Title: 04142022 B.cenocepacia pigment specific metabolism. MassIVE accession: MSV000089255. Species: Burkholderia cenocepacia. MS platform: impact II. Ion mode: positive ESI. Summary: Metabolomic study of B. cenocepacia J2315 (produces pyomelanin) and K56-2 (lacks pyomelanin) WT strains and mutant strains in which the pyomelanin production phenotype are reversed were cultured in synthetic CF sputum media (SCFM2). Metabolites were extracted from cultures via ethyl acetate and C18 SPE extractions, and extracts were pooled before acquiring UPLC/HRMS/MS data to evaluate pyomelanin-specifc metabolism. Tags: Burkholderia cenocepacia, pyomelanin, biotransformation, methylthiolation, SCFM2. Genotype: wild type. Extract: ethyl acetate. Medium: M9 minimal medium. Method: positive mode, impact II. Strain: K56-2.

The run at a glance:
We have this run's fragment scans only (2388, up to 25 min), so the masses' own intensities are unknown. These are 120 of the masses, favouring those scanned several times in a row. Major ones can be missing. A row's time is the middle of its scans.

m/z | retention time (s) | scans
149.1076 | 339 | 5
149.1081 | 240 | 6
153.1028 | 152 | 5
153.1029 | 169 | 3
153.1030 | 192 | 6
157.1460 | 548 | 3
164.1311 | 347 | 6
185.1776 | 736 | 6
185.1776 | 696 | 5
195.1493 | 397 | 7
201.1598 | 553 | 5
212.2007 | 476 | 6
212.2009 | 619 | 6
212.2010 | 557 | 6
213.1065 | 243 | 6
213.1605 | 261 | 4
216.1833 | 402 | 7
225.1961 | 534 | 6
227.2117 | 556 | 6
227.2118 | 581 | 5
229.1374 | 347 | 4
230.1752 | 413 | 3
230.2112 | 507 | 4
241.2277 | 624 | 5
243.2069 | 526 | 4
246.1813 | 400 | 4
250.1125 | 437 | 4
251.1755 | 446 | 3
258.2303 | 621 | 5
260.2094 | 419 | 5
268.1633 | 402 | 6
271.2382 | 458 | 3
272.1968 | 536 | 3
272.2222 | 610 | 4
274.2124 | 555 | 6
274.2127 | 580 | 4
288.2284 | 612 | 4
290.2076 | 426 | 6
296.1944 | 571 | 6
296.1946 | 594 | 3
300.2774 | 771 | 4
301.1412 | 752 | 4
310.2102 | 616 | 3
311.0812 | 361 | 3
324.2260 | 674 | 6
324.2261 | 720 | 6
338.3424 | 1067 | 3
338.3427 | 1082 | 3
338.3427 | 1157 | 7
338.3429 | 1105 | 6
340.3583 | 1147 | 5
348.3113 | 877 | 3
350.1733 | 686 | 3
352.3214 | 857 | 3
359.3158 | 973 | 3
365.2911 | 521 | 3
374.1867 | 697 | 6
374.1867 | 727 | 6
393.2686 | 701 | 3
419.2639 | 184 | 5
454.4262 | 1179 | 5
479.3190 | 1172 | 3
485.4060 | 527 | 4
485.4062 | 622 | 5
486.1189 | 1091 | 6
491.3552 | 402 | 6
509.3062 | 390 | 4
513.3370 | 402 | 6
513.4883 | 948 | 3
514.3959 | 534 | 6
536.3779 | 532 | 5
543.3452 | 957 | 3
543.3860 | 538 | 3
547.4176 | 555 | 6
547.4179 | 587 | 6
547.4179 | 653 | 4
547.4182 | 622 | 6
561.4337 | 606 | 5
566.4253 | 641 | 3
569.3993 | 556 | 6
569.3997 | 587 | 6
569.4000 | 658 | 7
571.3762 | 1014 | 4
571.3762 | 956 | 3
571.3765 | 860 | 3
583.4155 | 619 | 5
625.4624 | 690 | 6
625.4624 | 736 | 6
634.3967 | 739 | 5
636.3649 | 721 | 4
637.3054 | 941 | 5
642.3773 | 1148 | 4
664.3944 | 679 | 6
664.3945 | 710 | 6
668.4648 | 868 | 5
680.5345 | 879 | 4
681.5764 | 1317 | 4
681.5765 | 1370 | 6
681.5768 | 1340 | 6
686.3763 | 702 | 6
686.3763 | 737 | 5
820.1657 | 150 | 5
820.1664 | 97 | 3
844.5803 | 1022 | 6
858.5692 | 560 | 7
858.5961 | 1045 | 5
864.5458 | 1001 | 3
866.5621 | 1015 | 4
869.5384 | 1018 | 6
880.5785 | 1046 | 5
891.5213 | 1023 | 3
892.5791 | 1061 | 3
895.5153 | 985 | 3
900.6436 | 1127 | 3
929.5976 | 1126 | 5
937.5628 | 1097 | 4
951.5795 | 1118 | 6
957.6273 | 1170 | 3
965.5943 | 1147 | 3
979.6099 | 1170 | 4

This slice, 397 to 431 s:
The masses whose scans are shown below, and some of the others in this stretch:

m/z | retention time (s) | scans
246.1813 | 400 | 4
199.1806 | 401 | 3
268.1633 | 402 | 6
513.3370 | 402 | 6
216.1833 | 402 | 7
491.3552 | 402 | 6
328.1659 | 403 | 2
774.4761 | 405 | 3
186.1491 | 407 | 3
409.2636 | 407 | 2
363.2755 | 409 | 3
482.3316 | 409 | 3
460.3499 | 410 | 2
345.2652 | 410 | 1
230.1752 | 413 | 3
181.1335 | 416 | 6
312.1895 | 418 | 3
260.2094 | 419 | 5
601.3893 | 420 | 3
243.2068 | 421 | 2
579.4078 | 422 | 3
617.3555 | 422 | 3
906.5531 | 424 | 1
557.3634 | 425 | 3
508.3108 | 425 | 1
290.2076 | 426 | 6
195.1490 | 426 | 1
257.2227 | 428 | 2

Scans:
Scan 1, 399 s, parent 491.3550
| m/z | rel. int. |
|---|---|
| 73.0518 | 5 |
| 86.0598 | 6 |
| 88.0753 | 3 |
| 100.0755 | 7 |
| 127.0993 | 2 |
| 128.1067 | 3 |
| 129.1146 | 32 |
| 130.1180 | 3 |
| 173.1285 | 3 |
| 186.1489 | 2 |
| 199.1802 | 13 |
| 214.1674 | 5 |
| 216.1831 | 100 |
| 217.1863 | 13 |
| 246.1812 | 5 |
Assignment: Likely formula C11H23N3O3 ([2M+H]+, ion C22H47N6O6+). This ion alone may not settle the call.
Peak formulas, by exact mass:
m/z 86.0598 C4H8NO+
m/z 100.0755 C5H10NO+
m/z 199.1802 C11H23N2O+
m/z 246.1812 C11H24N3O3+

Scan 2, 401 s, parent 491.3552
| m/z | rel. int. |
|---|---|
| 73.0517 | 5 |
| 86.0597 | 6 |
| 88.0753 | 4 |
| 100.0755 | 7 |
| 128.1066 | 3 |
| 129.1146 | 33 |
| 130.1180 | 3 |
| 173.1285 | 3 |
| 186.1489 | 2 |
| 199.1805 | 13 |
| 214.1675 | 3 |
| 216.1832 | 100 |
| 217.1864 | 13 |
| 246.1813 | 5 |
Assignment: Likely formula C11H23N3O3 ([2M+H]+, ion C22H47N6O6+). This ion alone may not settle the call.
Peak formulas, by exact mass:
m/z 86.0597 C4H8NO+
m/z 100.0755 C5H10NO+
m/z 199.1805 C11H23N2O+
m/z 246.1813 C11H24N3O3+

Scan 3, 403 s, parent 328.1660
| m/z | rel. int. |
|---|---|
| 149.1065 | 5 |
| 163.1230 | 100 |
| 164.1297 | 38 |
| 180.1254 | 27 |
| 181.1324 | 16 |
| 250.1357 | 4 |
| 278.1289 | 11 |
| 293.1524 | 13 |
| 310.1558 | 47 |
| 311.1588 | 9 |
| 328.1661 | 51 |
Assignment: Level 4: C18H21N3O3 | [M+H]+.
Peak formulas, by exact mass:
m/z 149.1065 C9H13N2+
m/z 163.1230 C10H15N2+
m/z 164.1297 C10H16N2+•
m/z 180.1254 C10H16N2O+•
m/z 181.1324 C10H17N2O+
m/z 278.1289 C17H16N3O+
m/z 293.1524 C18H19N3O+•
m/z 310.1558 C18H20N3O2+ (H2O lost)
m/z 328.1661 precursor

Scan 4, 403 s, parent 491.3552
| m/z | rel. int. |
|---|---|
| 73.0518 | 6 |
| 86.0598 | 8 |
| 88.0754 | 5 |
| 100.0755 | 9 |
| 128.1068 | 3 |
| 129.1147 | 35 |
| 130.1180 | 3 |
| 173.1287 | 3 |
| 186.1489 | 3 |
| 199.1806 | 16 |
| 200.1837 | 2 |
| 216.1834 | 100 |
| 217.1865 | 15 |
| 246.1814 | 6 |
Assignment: Likely formula C11H23N3O3 ([2M+H]+, ion C22H47N6O6+). This ion alone may not settle the call.
Peak formulas, by exact mass:
m/z 86.0598 C4H8NO+
m/z 88.0754 C4H10NO+
m/z 100.0755 C5H10NO+
m/z 199.1806 C11H23N2O+
m/z 246.1814 C11H24N3O3+

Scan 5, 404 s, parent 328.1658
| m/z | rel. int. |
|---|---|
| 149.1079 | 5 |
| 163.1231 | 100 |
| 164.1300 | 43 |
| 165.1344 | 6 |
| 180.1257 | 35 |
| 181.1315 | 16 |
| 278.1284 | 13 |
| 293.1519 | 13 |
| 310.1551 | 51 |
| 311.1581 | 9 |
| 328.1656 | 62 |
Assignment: Ion C18H22N3O3+; neutral C18H21N3O3, RDBE 10; structure open.
Peak formulas, by exact mass:
m/z 149.1079 C9H13N2+
m/z 163.1231 C10H15N2+
m/z 164.1300 C10H16N2+•
m/z 180.1257 C10H16N2O+•
m/z 278.1284 C17H16N3O+
m/z 293.1519 C18H19N3O+•
m/z 310.1551 C18H20N3O2+ (H2O lost)
m/z 328.1656 precursor

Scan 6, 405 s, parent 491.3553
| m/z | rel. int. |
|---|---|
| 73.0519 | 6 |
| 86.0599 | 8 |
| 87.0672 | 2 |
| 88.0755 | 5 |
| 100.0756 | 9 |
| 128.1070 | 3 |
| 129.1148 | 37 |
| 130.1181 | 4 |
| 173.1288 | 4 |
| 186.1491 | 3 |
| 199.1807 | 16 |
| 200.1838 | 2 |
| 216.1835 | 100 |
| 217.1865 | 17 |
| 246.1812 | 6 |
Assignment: Likely formula C11H23N3O3 ([2M+H]+, ion C22H47N6O6+). This ion alone may not settle the call.
Peak formulas, by exact mass:
m/z 86.0599 C4H8NO+
m/z 88.0755 C4H10NO+
m/z 100.0756 C5H10NO+
m/z 199.1807 C11H23N2O+
m/z 246.1812 C11H24N3O3+

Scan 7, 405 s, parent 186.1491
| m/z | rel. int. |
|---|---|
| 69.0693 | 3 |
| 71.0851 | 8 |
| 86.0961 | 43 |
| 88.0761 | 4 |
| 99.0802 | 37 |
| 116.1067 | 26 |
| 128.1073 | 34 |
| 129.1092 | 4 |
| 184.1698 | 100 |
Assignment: Likely formula C10H19NO2 ([M+H]+, ion C10H20NO2+).
Peak formulas, by exact mass:
m/z 71.0851 C5H11+
m/z 86.0961 C5H12N+
m/z 99.0802 C6H11O+ (C4H9NO lost)
m/z 116.1067 C6H14NO+ (C4H6O lost)
m/z 128.1073 C7H14NO+ (C3H6O lost)

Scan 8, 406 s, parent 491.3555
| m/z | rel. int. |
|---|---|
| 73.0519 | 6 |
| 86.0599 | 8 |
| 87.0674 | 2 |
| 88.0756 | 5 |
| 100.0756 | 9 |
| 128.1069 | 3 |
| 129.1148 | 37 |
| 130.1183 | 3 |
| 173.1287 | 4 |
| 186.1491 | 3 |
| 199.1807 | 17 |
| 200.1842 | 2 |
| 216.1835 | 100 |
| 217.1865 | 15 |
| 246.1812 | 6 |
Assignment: Likely formula C11H23N3O3 ([2M+H]+, ion C22H47N6O6+). This ion alone may not settle the call.
Peak formulas, by exact mass:
m/z 86.0599 C4H8NO+
m/z 88.0756 C4H10NO+
m/z 100.0756 C5H10NO+
m/z 199.1807 C11H23N2O+
m/z 246.1812 C11H24N3O3+

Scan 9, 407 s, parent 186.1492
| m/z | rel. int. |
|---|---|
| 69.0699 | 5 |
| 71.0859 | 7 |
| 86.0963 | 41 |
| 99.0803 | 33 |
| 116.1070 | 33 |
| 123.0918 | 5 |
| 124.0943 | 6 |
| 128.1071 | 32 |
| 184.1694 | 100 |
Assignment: Likely formula C10H19NO2 ([M+H]+, ion C10H20NO2+).
Peak formulas, by exact mass:
m/z 69.0699 C5H9+
m/z 71.0859 C5H11+
m/z 86.0963 C5H12N+
m/z 99.0803 C6H11O+ (C4H9NO lost)
m/z 116.1070 C6H14NO+ (C4H6O lost)
m/z 128.1071 C7H14NO+ (C3H6O lost)

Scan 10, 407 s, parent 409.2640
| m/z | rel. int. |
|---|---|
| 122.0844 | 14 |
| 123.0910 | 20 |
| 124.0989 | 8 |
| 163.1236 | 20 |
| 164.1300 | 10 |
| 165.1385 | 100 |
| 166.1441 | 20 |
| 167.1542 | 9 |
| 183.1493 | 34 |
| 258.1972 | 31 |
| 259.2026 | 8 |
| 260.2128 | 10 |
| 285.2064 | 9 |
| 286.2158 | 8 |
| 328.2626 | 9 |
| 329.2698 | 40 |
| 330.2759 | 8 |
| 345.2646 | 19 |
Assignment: Low-mass fragments fit 167.1542 C10H19N2+, 165.1385 C10H17N2+, 123.0910 C7H11N2+. No confident formula. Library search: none.

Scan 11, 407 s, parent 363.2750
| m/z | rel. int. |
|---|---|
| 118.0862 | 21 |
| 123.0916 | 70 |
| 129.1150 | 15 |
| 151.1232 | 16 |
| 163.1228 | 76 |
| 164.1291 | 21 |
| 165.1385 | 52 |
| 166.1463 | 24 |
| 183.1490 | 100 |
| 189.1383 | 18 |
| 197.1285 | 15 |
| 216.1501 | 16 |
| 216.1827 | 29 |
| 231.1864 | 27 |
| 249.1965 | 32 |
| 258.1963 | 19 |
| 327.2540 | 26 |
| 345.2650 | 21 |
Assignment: Mass differences fit H2O to 345.2650, 2 H2O to 327.2540. Candidate ion formulas, none certain: C20H35N4O2+, score 0.69. Top candidate: [M+H]+ of C20H34N4O2. Assuming C20H35N4O2+: assigned ions: 345.2650 C20H33N4O+, 327.2540 C20H31N4+, 258.1963 C16H24N3+, 249.1965 C15H25N2O+, 231.1864 C15H23N2+, 216.1501 C13H18N3+, 197.1285 C10H17N2O2+, 189.1383 C12H17N2+, 183.1490 C10H19N2O+, 165.1385 C10H17N2+, 163.1228 C10H15N2+, 151.1232 C9H15N2+, 123.0916 C7H11N2+, 118.0862 C5H12NO2+. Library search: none.

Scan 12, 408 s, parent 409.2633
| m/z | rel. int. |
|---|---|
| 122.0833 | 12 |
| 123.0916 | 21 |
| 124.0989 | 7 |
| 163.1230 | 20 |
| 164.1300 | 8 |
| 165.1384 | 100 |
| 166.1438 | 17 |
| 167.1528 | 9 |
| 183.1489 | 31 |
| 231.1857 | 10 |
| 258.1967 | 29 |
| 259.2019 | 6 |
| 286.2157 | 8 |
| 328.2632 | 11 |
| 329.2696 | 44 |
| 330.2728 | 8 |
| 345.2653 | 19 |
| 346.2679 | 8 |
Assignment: Low-mass fragments fit 165.1384 C10H17N2+, 163.1230 C10H15N2+, 123.0916 C7H11N2+. No confident formula. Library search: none.

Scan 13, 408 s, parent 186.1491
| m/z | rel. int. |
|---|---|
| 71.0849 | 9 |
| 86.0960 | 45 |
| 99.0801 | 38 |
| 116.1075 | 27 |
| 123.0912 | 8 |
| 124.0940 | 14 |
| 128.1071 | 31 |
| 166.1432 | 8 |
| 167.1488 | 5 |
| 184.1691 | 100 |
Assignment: Likely formula C10H19NO2 ([M+H]+, ion C10H20NO2+).
Peak formulas, by exact mass:
m/z 71.0849 C5H11+
m/z 86.0960 C5H12N+
m/z 99.0801 C6H11O+ (C4H9NO lost)
m/z 116.1075 C6H14NO+ (C4H6O lost)
m/z 128.1071 C7H14NO+ (C3H6O lost)

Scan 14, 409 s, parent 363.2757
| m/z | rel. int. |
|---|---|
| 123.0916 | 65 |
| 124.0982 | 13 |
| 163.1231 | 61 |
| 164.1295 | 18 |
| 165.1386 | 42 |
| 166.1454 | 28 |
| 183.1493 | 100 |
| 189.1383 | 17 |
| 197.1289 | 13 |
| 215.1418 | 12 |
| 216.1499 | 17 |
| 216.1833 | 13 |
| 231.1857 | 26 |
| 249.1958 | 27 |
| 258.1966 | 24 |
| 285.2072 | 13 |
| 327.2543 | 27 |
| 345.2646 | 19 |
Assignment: Mass differences fit H2O to 345.2646, 2 H2O to 327.2543. Candidate ion formulas, none certain: C20H35N4O2+, score 0.75. Top candidate: [M+H]+ of C20H34N4O2. Assuming C20H35N4O2+: assigned ions: 345.2646 C20H33N4O+, 327.2543 C20H31N4+, 285.2072 C17H25N4+, 258.1966 C16H24N3+, 249.1958 C15H25N2O+, 231.1857 C15H23N2+, 216.1499 C13H18N3+, 197.1289 C10H17N2O2+, 189.1383 C12H17N2+, 183.1493 C10H19N2O+, 165.1386 C10H17N2+, 163.1231 C10H15N2+, 123.0916 C7H11N2+. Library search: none.

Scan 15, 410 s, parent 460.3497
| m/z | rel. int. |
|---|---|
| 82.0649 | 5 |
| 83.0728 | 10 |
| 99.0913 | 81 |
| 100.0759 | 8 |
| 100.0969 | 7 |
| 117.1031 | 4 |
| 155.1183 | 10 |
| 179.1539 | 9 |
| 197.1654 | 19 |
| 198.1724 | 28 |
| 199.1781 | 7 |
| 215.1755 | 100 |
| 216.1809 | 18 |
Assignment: Low-mass fragments fit 155.1183 C8H15N2O+, 99.0913 C5H11N2+. No confident formula. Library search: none.

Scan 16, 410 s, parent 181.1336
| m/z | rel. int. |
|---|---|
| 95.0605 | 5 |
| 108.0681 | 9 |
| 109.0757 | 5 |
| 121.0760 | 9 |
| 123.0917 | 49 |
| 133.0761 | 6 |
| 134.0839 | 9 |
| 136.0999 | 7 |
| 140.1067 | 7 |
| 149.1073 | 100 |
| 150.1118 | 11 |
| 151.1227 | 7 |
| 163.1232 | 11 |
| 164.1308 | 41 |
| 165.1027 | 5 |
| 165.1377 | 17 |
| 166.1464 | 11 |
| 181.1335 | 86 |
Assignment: Likely formula C10H16N2O ([M+H]+, ion C10H17N2O+).
Structure candidates for C10H16N2O [M+H]+, most likely first:
1-oxido-2,5-di(propan-2-yl)pyrazin-1-ium, CC(C)c1c[n+]([O-])c(C(C)C)cn1 0.26
other 0.74
Peak formulas, by exact mass:
m/z 95.0605 C5H7N2+ (C5H10O lost)
m/z 109.0757 C6H9N2+ (C4H8O lost)
m/z 121.0760 C7H9N2+ (C3H8O lost)
m/z 123.0917 C7H11N2+ (C3H6O lost)
m/z 133.0761 C8H9N2+
m/z 140.1067 C8H14NO+ (C2H3N lost)
m/z 149.1073 C9H13N2+ (CH4O lost)
m/z 151.1227 C9H15N2+ (CH2O lost)
m/z 163.1232 C10H15N2+ (H2O lost)
m/z 164.1308 C10H16N2+•
m/z 165.1027 C9H13N2O+ (CH4 lost)
m/z 181.1335 precursor

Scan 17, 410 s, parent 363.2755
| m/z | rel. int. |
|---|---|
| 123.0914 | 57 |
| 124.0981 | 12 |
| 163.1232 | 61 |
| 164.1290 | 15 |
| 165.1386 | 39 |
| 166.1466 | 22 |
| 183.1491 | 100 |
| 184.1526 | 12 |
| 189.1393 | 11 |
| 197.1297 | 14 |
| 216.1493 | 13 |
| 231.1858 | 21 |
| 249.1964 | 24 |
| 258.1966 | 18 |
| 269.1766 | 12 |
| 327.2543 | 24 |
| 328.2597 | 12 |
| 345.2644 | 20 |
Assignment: Mass differences fit H2O to 345.2644, 2 H2O to 327.2543. Low-mass fragments fit 165.1386 C10H17N2+, 123.0914 C7H11N2+. Candidate ion formulas, none certain: C20H35N4O2+, score 0.25. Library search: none.

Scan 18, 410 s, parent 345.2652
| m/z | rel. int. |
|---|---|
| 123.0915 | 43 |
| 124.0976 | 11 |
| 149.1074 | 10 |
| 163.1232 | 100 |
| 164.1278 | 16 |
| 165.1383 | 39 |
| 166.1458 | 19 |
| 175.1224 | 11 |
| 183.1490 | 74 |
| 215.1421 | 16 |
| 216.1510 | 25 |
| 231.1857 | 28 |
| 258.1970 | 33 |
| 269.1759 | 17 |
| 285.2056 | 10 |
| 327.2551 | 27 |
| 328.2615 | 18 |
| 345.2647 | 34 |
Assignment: Best ion formula, uncertain: C20H33N4O+.
Peak formulas, by exact mass:
m/z 123.0915 C7H11N2+
m/z 149.1074 C9H13N2+
m/z 163.1232 C10H15N2+
m/z 165.1383 C10H17N2+
m/z 175.1224 C11H15N2+
m/z 183.1490 C10H19N2O+
m/z 215.1421 C15H19O+
m/z 216.1510 C15H20O+•
m/z 231.1857 C15H23N2+
m/z 258.1970 C16H24N3+ (C4H9NO lost)
m/z 269.1759 C18H23NO+•
m/z 285.2056 C17H25N4+ (C3H8O lost)
m/z 327.2551 C20H31N4+ (H2O lost)
m/z 328.2615 C20H32N4+•
m/z 345.2647 precursor

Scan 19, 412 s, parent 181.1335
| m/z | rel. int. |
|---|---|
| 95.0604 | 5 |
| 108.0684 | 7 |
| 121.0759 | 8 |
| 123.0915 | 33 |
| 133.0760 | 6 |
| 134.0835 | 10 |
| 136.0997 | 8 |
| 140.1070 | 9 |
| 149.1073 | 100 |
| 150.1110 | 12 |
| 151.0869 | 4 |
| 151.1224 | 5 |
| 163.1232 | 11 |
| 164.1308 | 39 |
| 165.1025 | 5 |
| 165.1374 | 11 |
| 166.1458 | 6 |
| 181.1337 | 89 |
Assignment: Likely formula C10H16N2O ([M+H]+, ion C10H17N2O+).
Structure candidates for C10H16N2O [M+H]+, most likely first:
1-oxido-2,5-di(propan-2-yl)pyrazin-1-ium, CC(C)c1c[n+]([O-])c(C(C)C)cn1 0.27
other 0.73
Peak formulas, by exact mass:
m/z 95.0604 C5H7N2+ (C5H10O lost)
m/z 121.0759 C7H9N2+ (C3H8O lost)
m/z 123.0915 C7H11N2+ (C3H6O lost)
m/z 133.0760 C8H9N2+
m/z 140.1070 C8H14NO+ (C2H3N lost)
m/z 149.1073 C9H13N2+ (CH4O lost)
m/z 151.1224 C9H15N2+ (CH2O lost)
m/z 163.1232 C10H15N2+ (H2O lost)
m/z 164.1308 C10H16N2+•
m/z 165.1025 C9H13N2O+ (CH4 lost)
m/z 181.1337 precursor

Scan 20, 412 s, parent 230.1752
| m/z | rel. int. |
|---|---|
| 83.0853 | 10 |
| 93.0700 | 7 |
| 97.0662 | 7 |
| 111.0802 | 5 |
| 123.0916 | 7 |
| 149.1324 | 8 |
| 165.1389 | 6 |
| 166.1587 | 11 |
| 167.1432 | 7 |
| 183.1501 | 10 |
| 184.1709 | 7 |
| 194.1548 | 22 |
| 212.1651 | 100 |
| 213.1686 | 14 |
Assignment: Likely formula C12H23NO3 ([M+H]+, ion C12H24NO3+).
Structure candidates for C12H23NO3 [M+H]+, most likely first:
12-amino-12-oxododecanoic acid, NC(=O)CCCCCCCCCCC(=O)O (in silico) 0.21
other 0.79
Peak formulas, by exact mass:
m/z 83.0853 C6H11+
m/z 93.0700 C7H9+
m/z 111.0802 C7H11O+
m/z 149.1324 C11H17+
m/z 166.1587 C11H20N+ (CH2O2 + H2O lost)
m/z 167.1432 C11H19O+ (CH5NO2 lost)
m/z 194.1548 C12H20NO+ (2 H2O lost)
m/z 212.1651 C12H22NO2+ (H2O lost)

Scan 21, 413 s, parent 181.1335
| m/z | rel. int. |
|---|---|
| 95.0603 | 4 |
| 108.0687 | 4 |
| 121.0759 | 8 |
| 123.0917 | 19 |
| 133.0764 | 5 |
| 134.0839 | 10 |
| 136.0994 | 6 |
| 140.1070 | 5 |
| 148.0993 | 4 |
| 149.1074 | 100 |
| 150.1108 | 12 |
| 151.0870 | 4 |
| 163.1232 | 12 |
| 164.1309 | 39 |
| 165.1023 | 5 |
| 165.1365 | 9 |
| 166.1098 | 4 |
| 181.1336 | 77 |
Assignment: The ion is C10H17N2O+.
Peak formulas, by exact mass:
m/z 95.0603 C5H7N2+ (C5H10O lost)
m/z 121.0759 C7H9N2+ (C3H8O lost)
m/z 123.0917 C7H11N2+ (C3H6O lost)
m/z 133.0764 C8H9N2+
m/z 140.1070 C8H14NO+ (C2H3N lost)
m/z 149.1074 C9H13N2+ (CH4O lost)
m/z 151.0870 C8H11N2O+ (C2H6 lost)
m/z 163.1232 C10H15N2+ (H2O lost)
m/z 164.1309 C10H16N2+•
m/z 165.1023 C9H13N2O+ (CH4 lost)
m/z 181.1336 precursor

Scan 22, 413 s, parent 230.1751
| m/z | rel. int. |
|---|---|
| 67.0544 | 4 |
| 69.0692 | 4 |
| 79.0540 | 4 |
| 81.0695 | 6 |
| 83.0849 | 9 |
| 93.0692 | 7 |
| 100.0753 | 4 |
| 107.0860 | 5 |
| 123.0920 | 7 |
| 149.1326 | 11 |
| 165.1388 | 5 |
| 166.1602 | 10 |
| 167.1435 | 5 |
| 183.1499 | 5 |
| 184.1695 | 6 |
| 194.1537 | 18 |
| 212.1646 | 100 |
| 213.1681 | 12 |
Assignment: Likely formula C12H23NO3 ([M+H]+, ion C12H24NO3+).
Structure candidates for C12H23NO3 [M+H]+, most likely first:
12-amino-12-oxododecanoic acid, NC(=O)CCCCCCCCCCC(=O)O (in silico) 0.21
other 0.79
Peak formulas, by exact mass:
m/z 81.0695 C6H9+
m/z 83.0849 C6H11+
m/z 93.0692 C7H9+
m/z 107.0860 C8H11+
m/z 149.1326 C11H17+
m/z 167.1435 C11H19O+ (CH5NO2 lost)
m/z 184.1695 C11H22NO+ (CH2O2 lost)
m/z 194.1537 C12H20NO+ (2 H2O lost)
m/z 212.1646 C12H22NO2+ (H2O lost)

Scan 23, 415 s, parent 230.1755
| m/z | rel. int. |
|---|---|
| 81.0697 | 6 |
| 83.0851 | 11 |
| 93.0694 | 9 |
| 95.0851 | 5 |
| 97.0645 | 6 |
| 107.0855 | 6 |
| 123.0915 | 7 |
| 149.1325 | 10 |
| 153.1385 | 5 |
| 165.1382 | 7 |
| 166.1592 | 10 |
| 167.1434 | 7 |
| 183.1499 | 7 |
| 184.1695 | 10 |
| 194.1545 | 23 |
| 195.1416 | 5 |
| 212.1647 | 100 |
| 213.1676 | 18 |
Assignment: Likely formula C12H23NO3 ([M+H]+, ion C12H24NO3+).
Structure candidates for C12H23NO3 [M+H]+, most likely first:
12-amino-12-oxododecanoic acid, NC(=O)CCCCCCCCCCC(=O)O (in silico) 0.21
other 0.79
Peak formulas, by exact mass:
m/z 81.0697 C6H9+
m/z 83.0851 C6H11+
m/z 93.0694 C7H9+
m/z 95.0851 C7H11+
m/z 97.0645 C6H9O+
m/z 107.0855 C8H11+
m/z 149.1325 C11H17+
m/z 166.1592 C11H20N+ (CH2O2 + H2O lost)
m/z 167.1434 C11H19O+ (CH5NO2 lost)
m/z 184.1695 C11H22NO+ (CH2O2 lost)
m/z 194.1545 C12H20NO+ (2 H2O lost)
m/z 212.1647 C12H22NO2+ (H2O lost)

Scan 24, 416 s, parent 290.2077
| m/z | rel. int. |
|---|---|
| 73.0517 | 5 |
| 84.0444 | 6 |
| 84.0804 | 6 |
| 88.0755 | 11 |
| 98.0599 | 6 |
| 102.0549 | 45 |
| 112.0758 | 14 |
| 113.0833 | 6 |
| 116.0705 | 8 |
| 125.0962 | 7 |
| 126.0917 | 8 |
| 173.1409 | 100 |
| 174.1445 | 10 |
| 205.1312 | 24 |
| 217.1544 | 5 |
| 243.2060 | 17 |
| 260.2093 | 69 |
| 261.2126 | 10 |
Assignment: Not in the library, but it fragments like Fragin (CCCCCCCC(=O)NCC(C(C)C)[N+]([O-])=NO) offset by +15.9949 = +O. 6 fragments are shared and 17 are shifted. So [M+H]+ of C13H27N3O4. Probably an extra oxygen (hydroxylated or oxidized form); the site is not known. The formula is firmer than the structure.
Peak formulas, by exact mass:
m/z 84.0804 C5H10N+
m/z 88.0755 C4H10NO+
m/z 102.0549 C4H8NO2+
m/z 116.0705 C5H10NO2+
m/z 125.0962 C8H13O+
m/z 217.1544 C10H21N2O3+ (C3H7NO lost)

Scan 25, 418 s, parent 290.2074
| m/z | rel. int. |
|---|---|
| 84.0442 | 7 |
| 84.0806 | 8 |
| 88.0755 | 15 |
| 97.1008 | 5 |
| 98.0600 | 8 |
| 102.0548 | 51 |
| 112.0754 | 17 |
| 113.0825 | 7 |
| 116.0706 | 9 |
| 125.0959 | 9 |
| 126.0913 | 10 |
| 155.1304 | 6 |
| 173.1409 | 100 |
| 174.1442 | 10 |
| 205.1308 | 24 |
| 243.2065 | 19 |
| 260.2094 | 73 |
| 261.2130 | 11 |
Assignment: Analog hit: Fragin | CCCCCCCC(=O)NCC(C(C)C)[N+]([O-])=NO | [M+H]+ | delta +15.9949 | +O. (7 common, 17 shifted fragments) Ion C13H28N3O4+, neutral C13H27N3O4. Probably an extra oxygen (hydroxylated or oxidized form); the site is not known. The formula is firmer than the structure.
Peak formulas, by exact mass:
m/z 84.0806 C5H10N+
m/z 88.0755 C4H10NO+
m/z 102.0548 C4H8NO2+
m/z 116.0706 C5H10NO2+
m/z 125.0959 C8H13O+

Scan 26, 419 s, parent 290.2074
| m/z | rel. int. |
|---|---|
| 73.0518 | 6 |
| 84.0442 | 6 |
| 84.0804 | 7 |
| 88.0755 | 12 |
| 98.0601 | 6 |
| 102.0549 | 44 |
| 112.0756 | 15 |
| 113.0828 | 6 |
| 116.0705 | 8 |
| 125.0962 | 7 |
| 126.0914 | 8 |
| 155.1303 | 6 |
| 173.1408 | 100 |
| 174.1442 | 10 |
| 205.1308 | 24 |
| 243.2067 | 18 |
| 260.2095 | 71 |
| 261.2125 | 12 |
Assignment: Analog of Fragin (CCCCCCCC(=O)NCC(C(C)C)[N+]([O-])=NO); mass difference +15.9949, +O. 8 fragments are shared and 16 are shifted. Likely C13H27N3O4, observed as [M+H]+. Suggests an extra oxygen (hydroxylated or oxidized form). The link is tentative.
Peak formulas, by exact mass:
m/z 84.0804 C5H10N+
m/z 88.0755 C4H10NO+
m/z 102.0549 C4H8NO2+
m/z 116.0705 C5H10NO2+
m/z 125.0962 C8H13O+

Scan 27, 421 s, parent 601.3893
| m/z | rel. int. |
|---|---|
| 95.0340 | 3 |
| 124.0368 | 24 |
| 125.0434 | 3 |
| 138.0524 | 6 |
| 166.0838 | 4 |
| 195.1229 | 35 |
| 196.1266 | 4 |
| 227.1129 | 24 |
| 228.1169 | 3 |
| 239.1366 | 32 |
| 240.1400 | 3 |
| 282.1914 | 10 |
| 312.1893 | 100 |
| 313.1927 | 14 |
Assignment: Best ion formula, uncertain: C26H54N6NaO8+.
Peak formulas, by exact mass:
m/z 124.0368 C4H7NNaO2+
m/z 138.0524 C5H9NNaO2+
m/z 166.0838 C7H13NNaO2+
m/z 239.1366 C10H20N2NaO3+

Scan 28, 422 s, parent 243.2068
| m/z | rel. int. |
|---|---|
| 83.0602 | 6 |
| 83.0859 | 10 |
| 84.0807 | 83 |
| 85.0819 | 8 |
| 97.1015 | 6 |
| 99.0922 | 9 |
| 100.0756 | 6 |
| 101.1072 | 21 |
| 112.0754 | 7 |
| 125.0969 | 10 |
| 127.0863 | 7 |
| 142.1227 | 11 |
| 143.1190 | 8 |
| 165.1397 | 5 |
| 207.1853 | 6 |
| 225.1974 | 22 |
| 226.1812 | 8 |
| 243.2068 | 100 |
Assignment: The ion is C13H27N2O2+.
Peak formulas, by exact mass:
m/z 83.0602 C4H7N2+
m/z 83.0859 C6H11+
m/z 84.0807 C5H10N+
m/z 97.1015 C7H13+
m/z 99.0922 C5H11N2+
m/z 100.0756 C5H10NO+
m/z 101.1072 C5H13N2+
m/z 112.0754 C6H10NO+
m/z 125.0969 C8H13O+
m/z 127.0863 C6H11N2O+
m/z 142.1227 C8H16NO+
m/z 207.1853 C13H23N2+ (2 H2O lost)
m/z 225.1974 C13H25N2O+ (H2O lost)
m/z 226.1812 C13H24NO2+ (NH3 lost)
m/z 243.2068 precursor

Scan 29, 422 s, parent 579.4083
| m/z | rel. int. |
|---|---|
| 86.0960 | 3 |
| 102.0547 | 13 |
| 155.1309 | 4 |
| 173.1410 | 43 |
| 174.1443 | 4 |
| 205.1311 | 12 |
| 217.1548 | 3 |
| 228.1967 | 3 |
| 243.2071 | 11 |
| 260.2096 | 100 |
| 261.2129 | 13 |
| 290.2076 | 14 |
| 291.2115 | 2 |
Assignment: Comes out with scan 24, and together they fit one molecule, C13H27N3O4, as [M+H]+ there and [2M+H]+ here. So this ion is probably C26H55N6O8+.
Peak formulas, by exact mass:
m/z 102.0547 C4H8NO2+
m/z 243.2071 C13H27N2O2+
m/z 290.2076 C13H28N3O4+

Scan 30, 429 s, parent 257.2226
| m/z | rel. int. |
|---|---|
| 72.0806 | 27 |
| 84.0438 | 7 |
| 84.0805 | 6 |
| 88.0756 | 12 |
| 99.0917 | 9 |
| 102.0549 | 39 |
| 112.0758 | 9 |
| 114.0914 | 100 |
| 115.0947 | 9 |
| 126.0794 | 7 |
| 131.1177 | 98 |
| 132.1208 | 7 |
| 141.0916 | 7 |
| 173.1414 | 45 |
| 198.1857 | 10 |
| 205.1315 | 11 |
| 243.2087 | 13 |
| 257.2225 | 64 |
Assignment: Candidate ion formulas, none certain: C14H29N2O2+, score 0.87. Assuming C14H29N2O2+: peaks explained: 198.1857 C12H24NO+, 141.0916 C8H13O2+, 131.1177 C6H15N2O+, 114.0914 C6H12NO+, 112.0758 C6H10NO+, 102.0549 C4H8NO2+, 99.0917 C5H11N2+, 88.0756 C4H10NO+, 84.0805 C5H10N+, 84.0438 C4H6NO+, 72.0806 C4H10N+. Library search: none. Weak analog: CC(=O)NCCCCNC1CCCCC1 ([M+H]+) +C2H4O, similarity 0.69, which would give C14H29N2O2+.

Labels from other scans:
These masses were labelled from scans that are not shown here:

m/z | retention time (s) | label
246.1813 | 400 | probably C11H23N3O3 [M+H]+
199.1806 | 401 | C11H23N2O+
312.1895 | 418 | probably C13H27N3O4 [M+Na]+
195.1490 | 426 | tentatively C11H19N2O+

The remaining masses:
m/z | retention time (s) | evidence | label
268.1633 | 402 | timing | probably [M+Na]+ of the molecule that gives 246.1813 (C11H23N3O3)
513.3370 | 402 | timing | probably [2M+Na]+ of the molecule that gives 246.1813 (C11H23N3O3)
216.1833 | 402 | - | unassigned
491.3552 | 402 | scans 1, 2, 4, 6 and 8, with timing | probably [2M+H]+ of the molecule that gives 246.1813 (C11H23N3O3)
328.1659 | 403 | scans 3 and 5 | probably C18H21N3O3 [M+H]+
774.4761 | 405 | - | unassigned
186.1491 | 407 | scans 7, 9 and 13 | probably C10H19NO2 [M+H]+
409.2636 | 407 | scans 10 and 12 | unassigned
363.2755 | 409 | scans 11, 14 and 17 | unassigned
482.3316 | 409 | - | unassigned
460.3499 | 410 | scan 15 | unassigned
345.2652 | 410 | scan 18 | tentatively C20H33N4O+
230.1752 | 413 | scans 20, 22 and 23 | probably C12H23NO3 [M+H]+
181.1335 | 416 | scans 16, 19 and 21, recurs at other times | probably C10H16N2O [M+H]+ (perhaps background, or a peak's tail)
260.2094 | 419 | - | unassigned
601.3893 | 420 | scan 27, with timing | probably [2M+Na]+ of the molecule that gives 312.1895 (C13H27N3O4)
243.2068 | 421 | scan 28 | C13H27N2O2+
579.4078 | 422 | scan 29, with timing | probably [2M+H]+ of the molecule that gives 290.2076 (C13H27N3O4)
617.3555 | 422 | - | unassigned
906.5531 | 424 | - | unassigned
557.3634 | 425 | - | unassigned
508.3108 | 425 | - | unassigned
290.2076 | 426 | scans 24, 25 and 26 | probably C13H27N3O4 [M+H]+
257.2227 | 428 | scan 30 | unassigned

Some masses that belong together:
- At 400 s, 4 masses probably come from one molecule, C11H23N3O3: 246.1813 [M+H]+, 268.1633 [M+Na]+, 491.3552 [2M+H]+ and 513.3370 [2M+Na]+.
- At 418 s, 2 masses probably come from one molecule, C13H27N3O4: 312.1895 [M+Na]+ and 601.3893 [2M+Na]+.
- At 426 s, 2 masses probably come from one molecule, C13H27N3O4: 290.2076 [M+H]+ and 579.4078 [2M+H]+.